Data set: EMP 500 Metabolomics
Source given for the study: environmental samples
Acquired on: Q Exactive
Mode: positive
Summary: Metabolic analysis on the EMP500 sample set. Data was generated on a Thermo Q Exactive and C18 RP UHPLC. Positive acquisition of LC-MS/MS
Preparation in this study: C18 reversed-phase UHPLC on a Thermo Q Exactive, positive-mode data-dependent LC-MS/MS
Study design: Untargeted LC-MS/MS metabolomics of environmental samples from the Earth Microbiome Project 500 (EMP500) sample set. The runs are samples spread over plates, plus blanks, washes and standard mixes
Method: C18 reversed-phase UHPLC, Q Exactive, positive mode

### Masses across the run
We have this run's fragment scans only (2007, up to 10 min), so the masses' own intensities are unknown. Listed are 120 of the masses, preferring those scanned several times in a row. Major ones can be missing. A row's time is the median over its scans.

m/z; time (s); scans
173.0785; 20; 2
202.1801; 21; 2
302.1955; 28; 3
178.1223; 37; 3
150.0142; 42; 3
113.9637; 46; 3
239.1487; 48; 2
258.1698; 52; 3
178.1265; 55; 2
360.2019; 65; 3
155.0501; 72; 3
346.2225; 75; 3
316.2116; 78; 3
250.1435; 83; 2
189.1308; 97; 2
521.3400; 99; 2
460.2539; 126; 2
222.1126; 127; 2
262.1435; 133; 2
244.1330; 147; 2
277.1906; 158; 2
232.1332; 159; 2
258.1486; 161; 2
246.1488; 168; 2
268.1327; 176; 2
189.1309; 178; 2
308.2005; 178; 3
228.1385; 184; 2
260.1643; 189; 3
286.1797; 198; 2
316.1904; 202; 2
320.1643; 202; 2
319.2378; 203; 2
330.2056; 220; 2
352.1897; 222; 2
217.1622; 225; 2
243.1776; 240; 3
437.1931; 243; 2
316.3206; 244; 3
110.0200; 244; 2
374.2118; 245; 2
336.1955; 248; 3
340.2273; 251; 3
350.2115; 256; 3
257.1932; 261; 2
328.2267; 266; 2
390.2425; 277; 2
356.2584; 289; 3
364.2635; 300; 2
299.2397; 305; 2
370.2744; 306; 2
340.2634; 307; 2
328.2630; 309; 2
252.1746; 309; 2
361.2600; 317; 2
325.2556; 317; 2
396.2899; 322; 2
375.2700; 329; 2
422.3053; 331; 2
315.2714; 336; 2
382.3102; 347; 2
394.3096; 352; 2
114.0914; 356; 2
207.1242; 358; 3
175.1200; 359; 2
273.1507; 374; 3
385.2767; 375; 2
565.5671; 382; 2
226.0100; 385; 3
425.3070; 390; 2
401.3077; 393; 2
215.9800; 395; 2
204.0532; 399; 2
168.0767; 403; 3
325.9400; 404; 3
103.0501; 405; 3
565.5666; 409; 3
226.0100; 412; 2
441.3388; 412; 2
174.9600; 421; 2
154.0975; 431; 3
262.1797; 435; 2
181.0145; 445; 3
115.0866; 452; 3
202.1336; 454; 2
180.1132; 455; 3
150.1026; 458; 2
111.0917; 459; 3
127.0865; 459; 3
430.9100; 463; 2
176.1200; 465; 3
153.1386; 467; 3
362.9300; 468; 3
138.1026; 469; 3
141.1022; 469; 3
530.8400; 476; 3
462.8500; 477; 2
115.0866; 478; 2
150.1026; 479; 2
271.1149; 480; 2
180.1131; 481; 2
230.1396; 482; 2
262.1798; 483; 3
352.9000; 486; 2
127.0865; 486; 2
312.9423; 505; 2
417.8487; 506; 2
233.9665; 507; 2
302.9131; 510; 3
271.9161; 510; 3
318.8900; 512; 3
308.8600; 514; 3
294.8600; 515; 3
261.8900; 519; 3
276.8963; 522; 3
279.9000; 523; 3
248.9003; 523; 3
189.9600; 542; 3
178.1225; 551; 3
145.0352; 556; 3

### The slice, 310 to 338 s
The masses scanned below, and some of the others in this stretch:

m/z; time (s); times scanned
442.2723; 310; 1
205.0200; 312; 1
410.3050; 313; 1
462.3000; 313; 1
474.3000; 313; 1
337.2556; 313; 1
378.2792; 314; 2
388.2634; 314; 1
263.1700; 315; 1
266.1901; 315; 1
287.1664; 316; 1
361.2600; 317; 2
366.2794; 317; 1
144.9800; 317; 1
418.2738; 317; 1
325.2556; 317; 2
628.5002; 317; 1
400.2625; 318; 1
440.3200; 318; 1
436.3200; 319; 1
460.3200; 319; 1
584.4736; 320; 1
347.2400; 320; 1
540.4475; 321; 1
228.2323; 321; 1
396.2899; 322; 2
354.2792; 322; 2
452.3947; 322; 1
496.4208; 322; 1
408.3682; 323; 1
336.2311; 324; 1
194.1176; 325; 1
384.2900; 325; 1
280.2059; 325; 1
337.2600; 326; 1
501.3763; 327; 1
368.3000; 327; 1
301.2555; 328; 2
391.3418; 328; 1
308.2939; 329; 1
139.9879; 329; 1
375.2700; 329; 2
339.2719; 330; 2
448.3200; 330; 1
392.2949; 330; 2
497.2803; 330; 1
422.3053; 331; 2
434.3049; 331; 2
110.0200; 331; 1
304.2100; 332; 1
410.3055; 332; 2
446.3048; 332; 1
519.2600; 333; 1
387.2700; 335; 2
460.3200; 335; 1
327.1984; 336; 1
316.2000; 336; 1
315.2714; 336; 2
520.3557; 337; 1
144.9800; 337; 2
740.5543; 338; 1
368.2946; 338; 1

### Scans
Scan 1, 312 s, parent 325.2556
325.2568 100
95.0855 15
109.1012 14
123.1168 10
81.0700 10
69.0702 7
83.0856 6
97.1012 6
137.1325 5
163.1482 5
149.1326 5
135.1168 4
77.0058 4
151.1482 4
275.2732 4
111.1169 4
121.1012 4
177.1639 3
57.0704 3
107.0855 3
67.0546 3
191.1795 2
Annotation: Best ion formula, uncertain: C20H37OS+. Estimated probability 0.53.
Assigned peaks: 325.2568 precursor; 275.2732 C20H35+ loss of H2OS; 191.1795 C14H23+ loss of C6H14OS; 177.1639 C13H21+ loss of C7H16OS; 163.1482 C12H19+ loss of C8H18OS; 151.1482 C11H19+ loss of C9H18OS; 149.1326 C11H17+ loss of C9H20OS; 137.1325 C10H17+ loss of C10H20OS; 135.1168 C10H15+ loss of C10H22OS; 123.1168 C9H15+; 121.1012 C9H13+; 111.1169 C8H15+; 109.1012 C8H13+; 107.0855 C8H11+; 97.1012 C7H13+; 95.0855 C7H11+; 83.0856 C6H11+; 81.0700 C6H9+; 77.0058 C2H5OS+; 69.0702 C5H9+; 67.0546 C5H7+; 57.0704 C4H9+

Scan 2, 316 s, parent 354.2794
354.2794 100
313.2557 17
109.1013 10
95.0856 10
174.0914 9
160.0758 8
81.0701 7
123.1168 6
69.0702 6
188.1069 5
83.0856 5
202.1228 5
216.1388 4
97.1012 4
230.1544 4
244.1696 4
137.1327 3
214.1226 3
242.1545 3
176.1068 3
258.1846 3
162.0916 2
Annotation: Best ion formula, uncertain: C24H36NO+. Estimated probability 0.75.
Assigned peaks: 354.2794 precursor; 258.1846 C17H24NO+ loss of C7H12; 244.1696 C16H22NO+ loss of C8H14; 242.1545 C16H20NO+ loss of C8H16; 230.1544 C15H20NO+ loss of C9H16; 216.1388 C14H18NO+ loss of C10H18; 214.1226 C14H16NO+ loss of C10H20; 202.1228 C13H16NO+ loss of C11H20; 188.1069 C12H14NO+ loss of C12H22; 176.1068 C11H14NO+ loss of C13H22; 174.0914 C11H12NO+ loss of C13H24; 162.0916 C10H12NO+ loss of C14H24; 160.0758 C10H10NO+ loss of C14H26; 137.1327 C10H17+; 123.1168 C9H15+; 109.1013 C8H13+; 97.1012 C7H13+; 95.0856 C7H11+; 83.0856 C6H11+; 81.0701 C6H9+; 69.0702 C5H9+

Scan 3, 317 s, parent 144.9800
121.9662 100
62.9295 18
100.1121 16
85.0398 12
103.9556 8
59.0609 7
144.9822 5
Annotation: Likely inorganic or metal-containing ion. This scan alone may not settle the call. Estimated probability 0.78.

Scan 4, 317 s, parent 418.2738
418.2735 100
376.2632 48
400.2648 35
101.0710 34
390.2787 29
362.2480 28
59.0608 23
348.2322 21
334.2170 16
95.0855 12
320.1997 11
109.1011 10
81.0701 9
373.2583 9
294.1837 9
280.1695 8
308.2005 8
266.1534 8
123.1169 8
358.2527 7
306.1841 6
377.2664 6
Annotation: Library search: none. Tentative formulas, best first: C20H40N3O4S+, score 0.09. Neutral losses: H2O to 400.2648, CO to 390.2787, C2H2O to 376.2632, C2H4O2 to 358.2527. Fragments with one fitting formula: 123.1169 C9H15+, 109.1011 C8H13+, 101.0710 C4H9N2O+, 95.0855 C7H11+, 81.0701 C6H9+, 59.0608 C2H7N2+.

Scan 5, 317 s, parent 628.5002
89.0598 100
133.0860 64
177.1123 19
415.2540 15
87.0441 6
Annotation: Ion C32H70NO10+, likely [M+NH4]+ of C32H66O10; structure open. Estimated probability 0.94. Class: Organooxygen compounds.
Assigned peaks: 415.2540 C18H39O10+; 177.1123 C8H17O4+; 133.0860 C6H13O3+; 89.0598 C4H9O2+; 87.0441 C4H7O2+
Structure candidates for C32H66O10 [M+NH4]+, most likely first: 50% CCCCCCCCCCCCCCOCCOCCOCCOCCOCCOCCOCCOCCOCCO; 50% none of these

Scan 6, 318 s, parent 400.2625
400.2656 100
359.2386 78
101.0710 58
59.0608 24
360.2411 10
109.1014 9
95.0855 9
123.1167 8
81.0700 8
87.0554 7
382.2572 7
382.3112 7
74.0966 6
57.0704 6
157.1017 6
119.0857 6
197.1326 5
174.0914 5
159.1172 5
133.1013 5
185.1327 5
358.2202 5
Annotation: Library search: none. Formula: undetermined. Fragments with one fitting formula: 159.1172 C12H15+, 157.1017 C12H13+, 133.1013 C10H13+, 123.1167 C9H15+, 119.0857 C9H11+, 109.1014 C8H13+, 101.0710 C4H9N2O+, 95.0855 C7H11+, 87.0554 C3H7N2O+, 81.0700 C6H9+, 74.0966 C4H12N+, 59.0608 C2H7N2+, 57.0704 C4H9+.

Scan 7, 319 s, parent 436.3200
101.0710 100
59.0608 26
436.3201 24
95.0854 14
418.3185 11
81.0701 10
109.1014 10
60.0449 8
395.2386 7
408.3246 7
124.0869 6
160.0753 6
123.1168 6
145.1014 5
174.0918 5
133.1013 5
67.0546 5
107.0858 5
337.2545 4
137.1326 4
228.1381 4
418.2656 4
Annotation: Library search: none. Formula: undetermined. Fragments with one fitting formula: 145.1014 C11H13+, 124.0869 C6H10N3+, 123.1168 C9H15+, 109.1014 C8H13+, 101.0710 C4H9N2O+, 95.0854 C7H11+, 81.0701 C6H9+, 60.0449 C2H6NO+, 59.0608 C2H7N2+.

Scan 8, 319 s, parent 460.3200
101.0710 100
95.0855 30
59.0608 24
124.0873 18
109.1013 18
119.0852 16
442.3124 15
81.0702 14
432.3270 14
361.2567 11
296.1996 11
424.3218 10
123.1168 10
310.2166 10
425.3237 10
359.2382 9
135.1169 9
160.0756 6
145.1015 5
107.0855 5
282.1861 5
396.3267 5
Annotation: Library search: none. Tentative formulas, best first: C23H46N3O4S+, score 0.20. Fragments with one fitting formula: 145.1015 C11H13+, 135.1169 C10H15+, 123.1168 C9H15+, 119.0852 C9H11+, 109.1013 C8H13+, 107.0855 C8H11+, 101.0710 C4H9N2O+, 95.0855 C7H11+, 81.0702 C6H9+, 59.0608 C2H7N2+.

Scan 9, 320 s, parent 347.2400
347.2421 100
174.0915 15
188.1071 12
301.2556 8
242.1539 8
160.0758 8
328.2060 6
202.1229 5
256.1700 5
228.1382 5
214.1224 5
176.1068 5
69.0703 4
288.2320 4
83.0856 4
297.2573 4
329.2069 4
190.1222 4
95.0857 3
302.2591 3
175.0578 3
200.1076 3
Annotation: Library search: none. Formula: undetermined. Fragments with one fitting formula: 95.0857 C7H11+, 83.0856 C6H11+, 69.0703 C5H9+.

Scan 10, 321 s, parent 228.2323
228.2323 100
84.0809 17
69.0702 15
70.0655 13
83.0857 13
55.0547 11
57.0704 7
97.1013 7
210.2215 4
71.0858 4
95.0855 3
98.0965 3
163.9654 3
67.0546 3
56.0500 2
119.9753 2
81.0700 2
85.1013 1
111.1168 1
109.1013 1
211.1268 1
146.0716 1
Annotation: Ion C14H30NO+, likely [M+H]+ of C14H29NO; structure open. Estimated probability 0.88.
Assigned peaks: 228.2323 precursor; 210.2215 C14H28N+ loss of H2O; 111.1168 C8H15+ loss of C6H15NO; 109.1013 C8H13+; 98.0965 C6H12N+ loss of C8H18O; 97.1013 C7H13+ loss of C7H17NO; 95.0855 C7H11+; 85.1013 C6H13+ loss of C8H17NO; 84.0809 C5H10N+ loss of C9H20O; 83.0857 C6H11+ loss of C8H19NO; 81.0700 C6H9+; 71.0858 C5H11+ loss of C9H19NO; 70.0655 C4H8N+ loss of C10H22O; 69.0702 C5H9+ loss of C9H21NO; 67.0546 C5H7+; 57.0704 C4H9+ loss of C10H21NO; 56.0500 C3H6N+ loss of C11H24O; 55.0547 C4H7+ loss of C10H23NO

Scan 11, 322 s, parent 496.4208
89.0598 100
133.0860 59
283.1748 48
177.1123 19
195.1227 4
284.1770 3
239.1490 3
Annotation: Ion C26H58NO7+, likely [M+NH4]+ of C26H54O7; structure open. Estimated probability 0.92. Class: Organooxygen compounds.
Assigned peaks: 283.1748 C12H27O7+; 195.1227 C8H19O5+

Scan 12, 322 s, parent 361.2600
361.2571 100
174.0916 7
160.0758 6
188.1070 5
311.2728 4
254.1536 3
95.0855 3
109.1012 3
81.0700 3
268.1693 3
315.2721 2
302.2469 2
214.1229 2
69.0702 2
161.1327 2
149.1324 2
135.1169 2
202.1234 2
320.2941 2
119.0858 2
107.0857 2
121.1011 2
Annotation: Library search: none. Tentative formulas, best first: C20H33N4O2+, score 0.20. Fragments with one fitting formula: 161.1327 C12H17+, 149.1324 C11H17+, 135.1169 C10H15+, 121.1011 C9H13+, 119.0858 C9H11+, 109.1012 C8H13+, 107.0857 C8H11+, 95.0855 C7H11+, 81.0700 C6H9+, 69.0702 C5H9+.

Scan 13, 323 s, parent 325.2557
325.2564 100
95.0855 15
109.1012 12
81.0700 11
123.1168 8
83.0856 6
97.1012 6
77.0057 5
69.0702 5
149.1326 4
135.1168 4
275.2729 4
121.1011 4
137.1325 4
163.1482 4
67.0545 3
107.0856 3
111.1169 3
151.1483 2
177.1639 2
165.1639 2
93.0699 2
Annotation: Best ion formula, uncertain: C20H37OS+. Estimated probability 0.53.
Assigned peaks: 325.2564 precursor; 275.2729 C20H35+ loss of H2OS; 177.1639 C13H21+ loss of C7H16OS; 165.1639 C12H21+ loss of C8H16OS; 163.1482 C12H19+ loss of C8H18OS; 151.1483 C11H19+ loss of C9H18OS; 149.1326 C11H17+ loss of C9H20OS; 137.1325 C10H17+ loss of C10H20OS; 135.1168 C10H15+ loss of C10H22OS; 123.1168 C9H15+; 121.1011 C9H13+; 111.1169 C8H15+; 109.1012 C8H13+; 107.0856 C8H11+; 97.1012 C7H13+; 95.0855 C7H11+; 93.0699 C7H9+; 83.0856 C6H11+; 81.0700 C6H9+; 77.0057 C2H5OS+; 69.0702 C5H9+; 67.0545 C5H7+

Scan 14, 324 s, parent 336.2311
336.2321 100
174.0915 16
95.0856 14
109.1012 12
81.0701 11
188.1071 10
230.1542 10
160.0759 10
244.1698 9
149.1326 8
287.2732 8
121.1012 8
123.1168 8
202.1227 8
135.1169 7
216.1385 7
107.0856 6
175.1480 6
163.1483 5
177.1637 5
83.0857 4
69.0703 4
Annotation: Best ion formula, uncertain: C23H30NO+. Possibly formed in the source. Estimated probability 0.65.
Assigned peaks: 336.2321 precursor; 244.1698 C16H22NO+ loss of C7H8; 230.1542 C15H20NO+ loss of C8H10; 216.1385 C14H18NO+ loss of C9H12; 202.1227 C13H16NO+ loss of C10H14; 188.1071 C12H14NO+ loss of C11H16; 177.1637 C13H21+ loss of C10H9NO; 175.1480 C13H19+ loss of C10H11NO; 174.0915 C11H12NO+ loss of C12H18; 163.1483 C12H19+ loss of C11H11NO; 160.0759 C10H10NO+ loss of C13H20; 149.1326 C11H17+ loss of C12H13NO; 135.1169 C10H15+; 123.1168 C9H15+; 121.1012 C9H13+; 109.1012 C8H13+; 107.0856 C8H11+; 95.0856 C7H11+; 83.0857 C6H11+; 81.0701 C6H9+; 69.0703 C5H9+

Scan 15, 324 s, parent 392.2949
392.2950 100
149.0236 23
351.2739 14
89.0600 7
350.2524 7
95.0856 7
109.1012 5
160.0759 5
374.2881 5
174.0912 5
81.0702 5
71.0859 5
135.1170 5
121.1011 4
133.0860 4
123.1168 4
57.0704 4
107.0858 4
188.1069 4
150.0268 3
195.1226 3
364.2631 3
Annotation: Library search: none. Formula: undetermined. Neutral losses: C2H4 to 364.2631. Fragments with one fitting formula: 135.1170 C10H15+, 133.0860 C6H13O3+, 123.1168 C9H15+, 121.1011 C9H13+, 109.1012 C8H13+, 107.0858 C8H11+, 95.0856 C7H11+, 89.0600 C4H9O2+, 81.0702 C6H9+, 71.0859 C5H11+, 57.0704 C4H9+. Often a marker: 133.0860 (polyethylene glycol unit), 89.0600 (polyethylene glycol unit); isomers are possible.

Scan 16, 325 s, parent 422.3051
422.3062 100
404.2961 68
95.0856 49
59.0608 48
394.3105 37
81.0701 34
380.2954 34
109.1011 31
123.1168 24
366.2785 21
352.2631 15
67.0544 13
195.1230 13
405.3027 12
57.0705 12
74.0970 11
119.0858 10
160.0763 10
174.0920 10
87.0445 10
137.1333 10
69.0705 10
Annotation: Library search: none. Formula: undetermined. Neutral losses: H2O to 404.2961, CO to 394.3105, C2H2O to 380.2954. Fragments with one fitting formula: 137.1333 C10H17+, 123.1168 C9H15+, 119.0858 C9H11+, 109.1011 C8H13+, 95.0856 C7H11+, 87.0445 C4H7O2+, 81.0701 C6H9+, 74.0970 C4H12N+, 69.0705 C5H9+, 67.0544 C5H7+, 59.0608 C2H7N2+, 57.0705 C4H9+.

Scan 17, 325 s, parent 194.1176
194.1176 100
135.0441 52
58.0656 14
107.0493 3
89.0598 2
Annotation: Ion C11H16NO2+, likely [M]+ of C11H16NO2; structure open. Estimated probability 0.88.
Assigned peaks: 194.1176 precursor; 135.0441 C8H7O2+ loss of C3H9N; 107.0493 C7H7O+ loss of C4H9NO; 58.0656 C3H8N+ loss of C8H8O2
Structure candidates for C11H16NO2 [M]+, most likely first: 57% (4-carboxyphenyl)methyl-trimethylazanium, C[N+](C)(C)Cc1ccc(C(=O)O)cc1; 6% (3-carboxyphenyl)methyl-trimethylazanium, C[N+](C)(C)Cc1cccc(C(=O)O)c1; 37% none of these

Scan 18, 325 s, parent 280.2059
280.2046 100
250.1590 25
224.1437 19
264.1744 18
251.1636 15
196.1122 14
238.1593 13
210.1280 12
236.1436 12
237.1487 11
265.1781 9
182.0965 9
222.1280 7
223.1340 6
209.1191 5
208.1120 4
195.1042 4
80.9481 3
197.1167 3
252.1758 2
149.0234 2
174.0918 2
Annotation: Ion C20H26N+, likely [M+H]+ of C20H25N; structure open. Estimated probability 0.91.
Assigned peaks: 280.2046 precursor; 264.1744 C19H22N+ loss of CH4; 252.1758 C18H22N+ loss of C2H4; 250.1590 C18H20N+ loss of C2H6; 238.1593 C17H20N+ loss of C3H6; 236.1436 C17H18N+ loss of C3H8; 224.1437 C16H18N+ loss of C4H8; 222.1280 C16H16N+ loss of C4H10; 210.1280 C15H16N+ loss of C5H10; 209.1191 C15H15N+•; 208.1120 C15H14N+ loss of C5H12; 196.1122 C14H14N+ loss of C6H12; 195.1042 C14H13N+•; 182.0965 C13H12N+ loss of C7H14

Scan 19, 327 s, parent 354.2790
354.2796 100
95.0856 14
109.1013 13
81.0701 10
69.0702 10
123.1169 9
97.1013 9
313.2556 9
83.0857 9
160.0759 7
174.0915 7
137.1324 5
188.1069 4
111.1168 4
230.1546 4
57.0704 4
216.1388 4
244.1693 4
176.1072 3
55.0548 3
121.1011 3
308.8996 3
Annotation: Best ion formula, uncertain: C24H36NO+. Estimated probability 0.75.
Assigned peaks: 354.2796 precursor; 244.1693 C16H22NO+ loss of C8H14; 230.1546 C15H20NO+ loss of C9H16; 216.1388 C14H18NO+ loss of C10H18; 188.1069 C12H14NO+ loss of C12H22; 176.1072 C11H14NO+ loss of C13H22; 174.0915 C11H12NO+ loss of C13H24; 160.0759 C10H10NO+ loss of C14H26; 137.1324 C10H17+; 123.1169 C9H15+; 121.1011 C9H13+; 111.1168 C8H15+; 109.1013 C8H13+; 97.1013 C7H13+; 95.0856 C7H11+; 83.0857 C6H11+; 81.0701 C6H9+; 69.0702 C5H9+; 57.0704 C4H9+; 55.0548 C4H7+

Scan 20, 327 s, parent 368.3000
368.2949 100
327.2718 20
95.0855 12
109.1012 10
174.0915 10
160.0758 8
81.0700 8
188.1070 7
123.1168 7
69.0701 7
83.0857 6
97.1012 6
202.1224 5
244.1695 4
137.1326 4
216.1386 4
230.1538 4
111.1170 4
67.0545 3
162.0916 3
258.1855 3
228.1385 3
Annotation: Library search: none. Formula: undetermined. Fragments with one fitting formula: 137.1326 C10H17+, 123.1168 C9H15+, 111.1170 C8H15+, 109.1012 C8H13+, 97.1012 C7H13+, 95.0855 C7H11+, 83.0857 C6H11+, 81.0700 C6H9+, 69.0701 C5H9+, 67.0545 C5H7+.

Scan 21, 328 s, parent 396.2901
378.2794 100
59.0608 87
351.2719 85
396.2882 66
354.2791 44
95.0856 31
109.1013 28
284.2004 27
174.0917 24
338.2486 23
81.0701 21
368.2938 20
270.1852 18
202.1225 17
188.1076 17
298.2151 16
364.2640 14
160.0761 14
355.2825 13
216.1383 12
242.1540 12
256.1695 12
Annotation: Best ion formula, uncertain: C26H38NO2+. Estimated probability 0.52.
Assigned peaks: 396.2882 precursor; 378.2794 C26H36NO+ loss of H2O; 368.2938 C25H38NO+ loss of CO; 364.2640 C25H34NO+ loss of CH4O; 354.2791 C24H36NO+ loss of C2H2O; 338.2486 C23H32NO+ loss of C3H6O; 284.2004 C19H26NO+ loss of C7H12O; 270.1852 C18H24NO+ loss of C8H14O; 256.1695 C17H22NO+ loss of C9H16O; 242.1540 C16H20NO+ loss of C10H18O; 216.1383 C14H18NO+ loss of C12H20O; 202.1225 C13H16NO+ loss of C13H22O; 188.1076 C12H14NO+; 174.0917 C11H12NO+; 160.0761 C10H10NO+; 109.1013 C8H13+; 95.0856 C7H11+; 81.0701 C6H9+

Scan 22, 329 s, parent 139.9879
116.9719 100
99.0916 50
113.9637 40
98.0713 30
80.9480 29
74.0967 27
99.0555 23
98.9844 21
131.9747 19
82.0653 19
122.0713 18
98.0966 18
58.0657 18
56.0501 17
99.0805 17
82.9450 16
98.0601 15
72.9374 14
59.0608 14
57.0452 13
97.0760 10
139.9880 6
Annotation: Likely inorganic or metal-containing ion. This scan alone may not settle the call. Estimated probability 0.78.

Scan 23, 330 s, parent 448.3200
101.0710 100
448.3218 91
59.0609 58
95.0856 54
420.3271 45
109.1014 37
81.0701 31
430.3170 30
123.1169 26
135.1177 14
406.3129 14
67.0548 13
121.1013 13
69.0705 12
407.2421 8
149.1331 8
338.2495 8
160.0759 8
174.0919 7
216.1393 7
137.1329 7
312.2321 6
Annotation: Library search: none. Formula: undetermined. Fragments with one fitting formula: 149.1331 C11H17+, 137.1329 C10H17+, 135.1177 C10H15+, 123.1169 C9H15+, 121.1013 C9H13+, 109.1014 C8H13+, 101.0710 C4H9N2O+, 95.0856 C7H11+, 81.0701 C6H9+, 69.0705 C5H9+, 67.0548 C5H7+, 59.0609 C2H7N2+.

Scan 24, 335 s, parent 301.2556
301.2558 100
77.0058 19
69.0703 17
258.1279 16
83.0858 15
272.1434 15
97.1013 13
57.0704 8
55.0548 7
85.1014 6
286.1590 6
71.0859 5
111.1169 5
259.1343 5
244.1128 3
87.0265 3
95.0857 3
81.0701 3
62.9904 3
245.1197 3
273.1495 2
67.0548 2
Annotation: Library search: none. Formula: undetermined. Fragments with one fitting formula: 111.1169 C8H15+, 97.1013 C7H13+, 95.0857 C7H11+, 85.1014 C6H13+, 83.0858 C6H11+, 81.0701 C6H9+, 71.0859 C5H11+, 69.0703 C5H9+, 67.0548 C5H7+, 57.0704 C4H9+, 55.0548 C4H7+.

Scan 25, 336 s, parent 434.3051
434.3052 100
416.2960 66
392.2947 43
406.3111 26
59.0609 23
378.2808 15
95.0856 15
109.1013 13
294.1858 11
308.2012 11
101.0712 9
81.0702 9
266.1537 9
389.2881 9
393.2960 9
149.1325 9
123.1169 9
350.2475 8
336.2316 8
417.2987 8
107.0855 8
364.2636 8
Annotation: Best ion formula, uncertain: C29H40NO2+. Estimated probability 0.59.
Assigned peaks: 434.3052 precursor; 416.2960 C29H38NO+ loss of H2O; 406.3111 C28H40NO+ loss of CO; 392.2947 C27H38NO+ loss of C2H2O; 378.2808 C26H36NO+ loss of C3H4O; 364.2636 C25H34NO+ loss of C4H6O; 350.2475 C24H32NO+ loss of C5H8O; 336.2316 C23H30NO+ loss of C6H10O; 308.2012 C21H26NO+ loss of C8H14O; 294.1858 C20H24NO+ loss of C9H16O; 266.1537 C18H20NO+ loss of C11H20O; 149.1325 C11H17+; 123.1169 C9H15+; 109.1013 C8H13+; 107.0855 C8H11+; 95.0856 C7H11+; 81.0702 C6H9+

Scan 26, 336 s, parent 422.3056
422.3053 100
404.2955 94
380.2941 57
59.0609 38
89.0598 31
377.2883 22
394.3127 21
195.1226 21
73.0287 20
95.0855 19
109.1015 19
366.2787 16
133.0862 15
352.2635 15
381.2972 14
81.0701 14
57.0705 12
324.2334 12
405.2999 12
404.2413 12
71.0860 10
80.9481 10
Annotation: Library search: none. Formula: undetermined. Neutral losses: H2O to 404.2955, C2H2O to 380.2941. Fragments with one fitting formula: 133.0862 C6H13O3+, 109.1015 C8H13+, 95.0855 C7H11+, 89.0598 C4H9O2+, 81.0701 C6H9+, 73.0287 C3H5O2+, 71.0860 C5H11+, 59.0609 C2H7N2+, 57.0705 C4H9+. Often a marker: 133.0862 (polyethylene glycol unit), 89.0598 (polyethylene glycol unit); isomers are possible.

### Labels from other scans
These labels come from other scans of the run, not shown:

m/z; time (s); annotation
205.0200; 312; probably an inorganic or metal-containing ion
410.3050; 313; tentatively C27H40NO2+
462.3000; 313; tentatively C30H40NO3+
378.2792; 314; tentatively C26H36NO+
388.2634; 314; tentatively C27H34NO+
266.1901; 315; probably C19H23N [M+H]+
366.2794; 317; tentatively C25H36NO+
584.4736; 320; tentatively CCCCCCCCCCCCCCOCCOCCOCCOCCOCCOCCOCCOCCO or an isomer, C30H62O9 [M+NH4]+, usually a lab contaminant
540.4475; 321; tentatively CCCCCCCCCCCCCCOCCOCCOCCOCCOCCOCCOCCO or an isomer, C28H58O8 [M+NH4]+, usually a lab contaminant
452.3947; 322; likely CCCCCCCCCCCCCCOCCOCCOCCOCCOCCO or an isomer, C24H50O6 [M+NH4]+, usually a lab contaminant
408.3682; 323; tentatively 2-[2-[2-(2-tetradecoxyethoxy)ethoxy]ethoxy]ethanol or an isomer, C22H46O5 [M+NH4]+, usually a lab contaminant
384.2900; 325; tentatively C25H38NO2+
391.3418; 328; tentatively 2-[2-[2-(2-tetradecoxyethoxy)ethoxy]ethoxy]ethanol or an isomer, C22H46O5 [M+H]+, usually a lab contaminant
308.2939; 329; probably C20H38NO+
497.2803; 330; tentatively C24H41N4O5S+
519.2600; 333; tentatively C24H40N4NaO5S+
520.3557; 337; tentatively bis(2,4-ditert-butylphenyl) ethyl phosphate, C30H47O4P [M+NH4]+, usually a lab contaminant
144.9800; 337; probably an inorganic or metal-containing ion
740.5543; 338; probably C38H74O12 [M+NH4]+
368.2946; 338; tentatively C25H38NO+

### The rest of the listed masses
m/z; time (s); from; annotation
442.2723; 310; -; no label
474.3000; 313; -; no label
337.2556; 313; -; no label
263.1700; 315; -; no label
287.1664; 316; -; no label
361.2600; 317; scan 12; no label
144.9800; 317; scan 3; probably an inorganic or metal-containing ion
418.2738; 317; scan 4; no label
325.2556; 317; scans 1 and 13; tentatively C20H37OS+
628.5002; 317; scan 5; probably C32H66O10 [M+NH4]+, in a PEG-type series, so probably a contaminant
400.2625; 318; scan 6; no label
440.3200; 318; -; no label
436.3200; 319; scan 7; no label
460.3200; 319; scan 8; no label
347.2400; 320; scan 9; no label
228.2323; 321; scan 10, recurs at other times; probably C14H29NO [M+H]+ (perhaps background, or a peak's tail)
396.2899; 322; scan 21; tentatively C26H38NO2+
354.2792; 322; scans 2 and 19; tentatively C24H36NO+
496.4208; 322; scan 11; probably C26H54O7 [M+NH4]+, in a PEG-type series, so probably a contaminant
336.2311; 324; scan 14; tentatively C23H30NO+
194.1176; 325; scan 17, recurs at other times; probably C11H16NO2 [M]+ (perhaps background, or a peak's tail)
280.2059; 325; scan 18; probably C20H25N [M+H]+
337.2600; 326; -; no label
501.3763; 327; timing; probably [M+Na]+ of the molecule that gives 496.4208 (C26H54O7), in a PEG-type series, so probably a contaminant
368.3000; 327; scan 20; no label
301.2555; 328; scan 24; no label
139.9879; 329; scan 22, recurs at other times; probably an inorganic or metal-containing ion (perhaps background, or a peak's tail)
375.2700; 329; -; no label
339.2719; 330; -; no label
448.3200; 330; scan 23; no label
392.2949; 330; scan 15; no label
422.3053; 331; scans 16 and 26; no label
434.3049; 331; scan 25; tentatively C29H40NO2+
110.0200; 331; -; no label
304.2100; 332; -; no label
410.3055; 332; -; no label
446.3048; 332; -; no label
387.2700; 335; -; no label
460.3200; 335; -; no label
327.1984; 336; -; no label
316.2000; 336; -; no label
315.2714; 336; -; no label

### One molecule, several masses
- At 322 s, 2 masses probably come from one molecule, C26H54O7, in a PEG-type series, so probably a contaminant: 496.4208 [M+NH4]+ and 501.3763 [M+Na]+.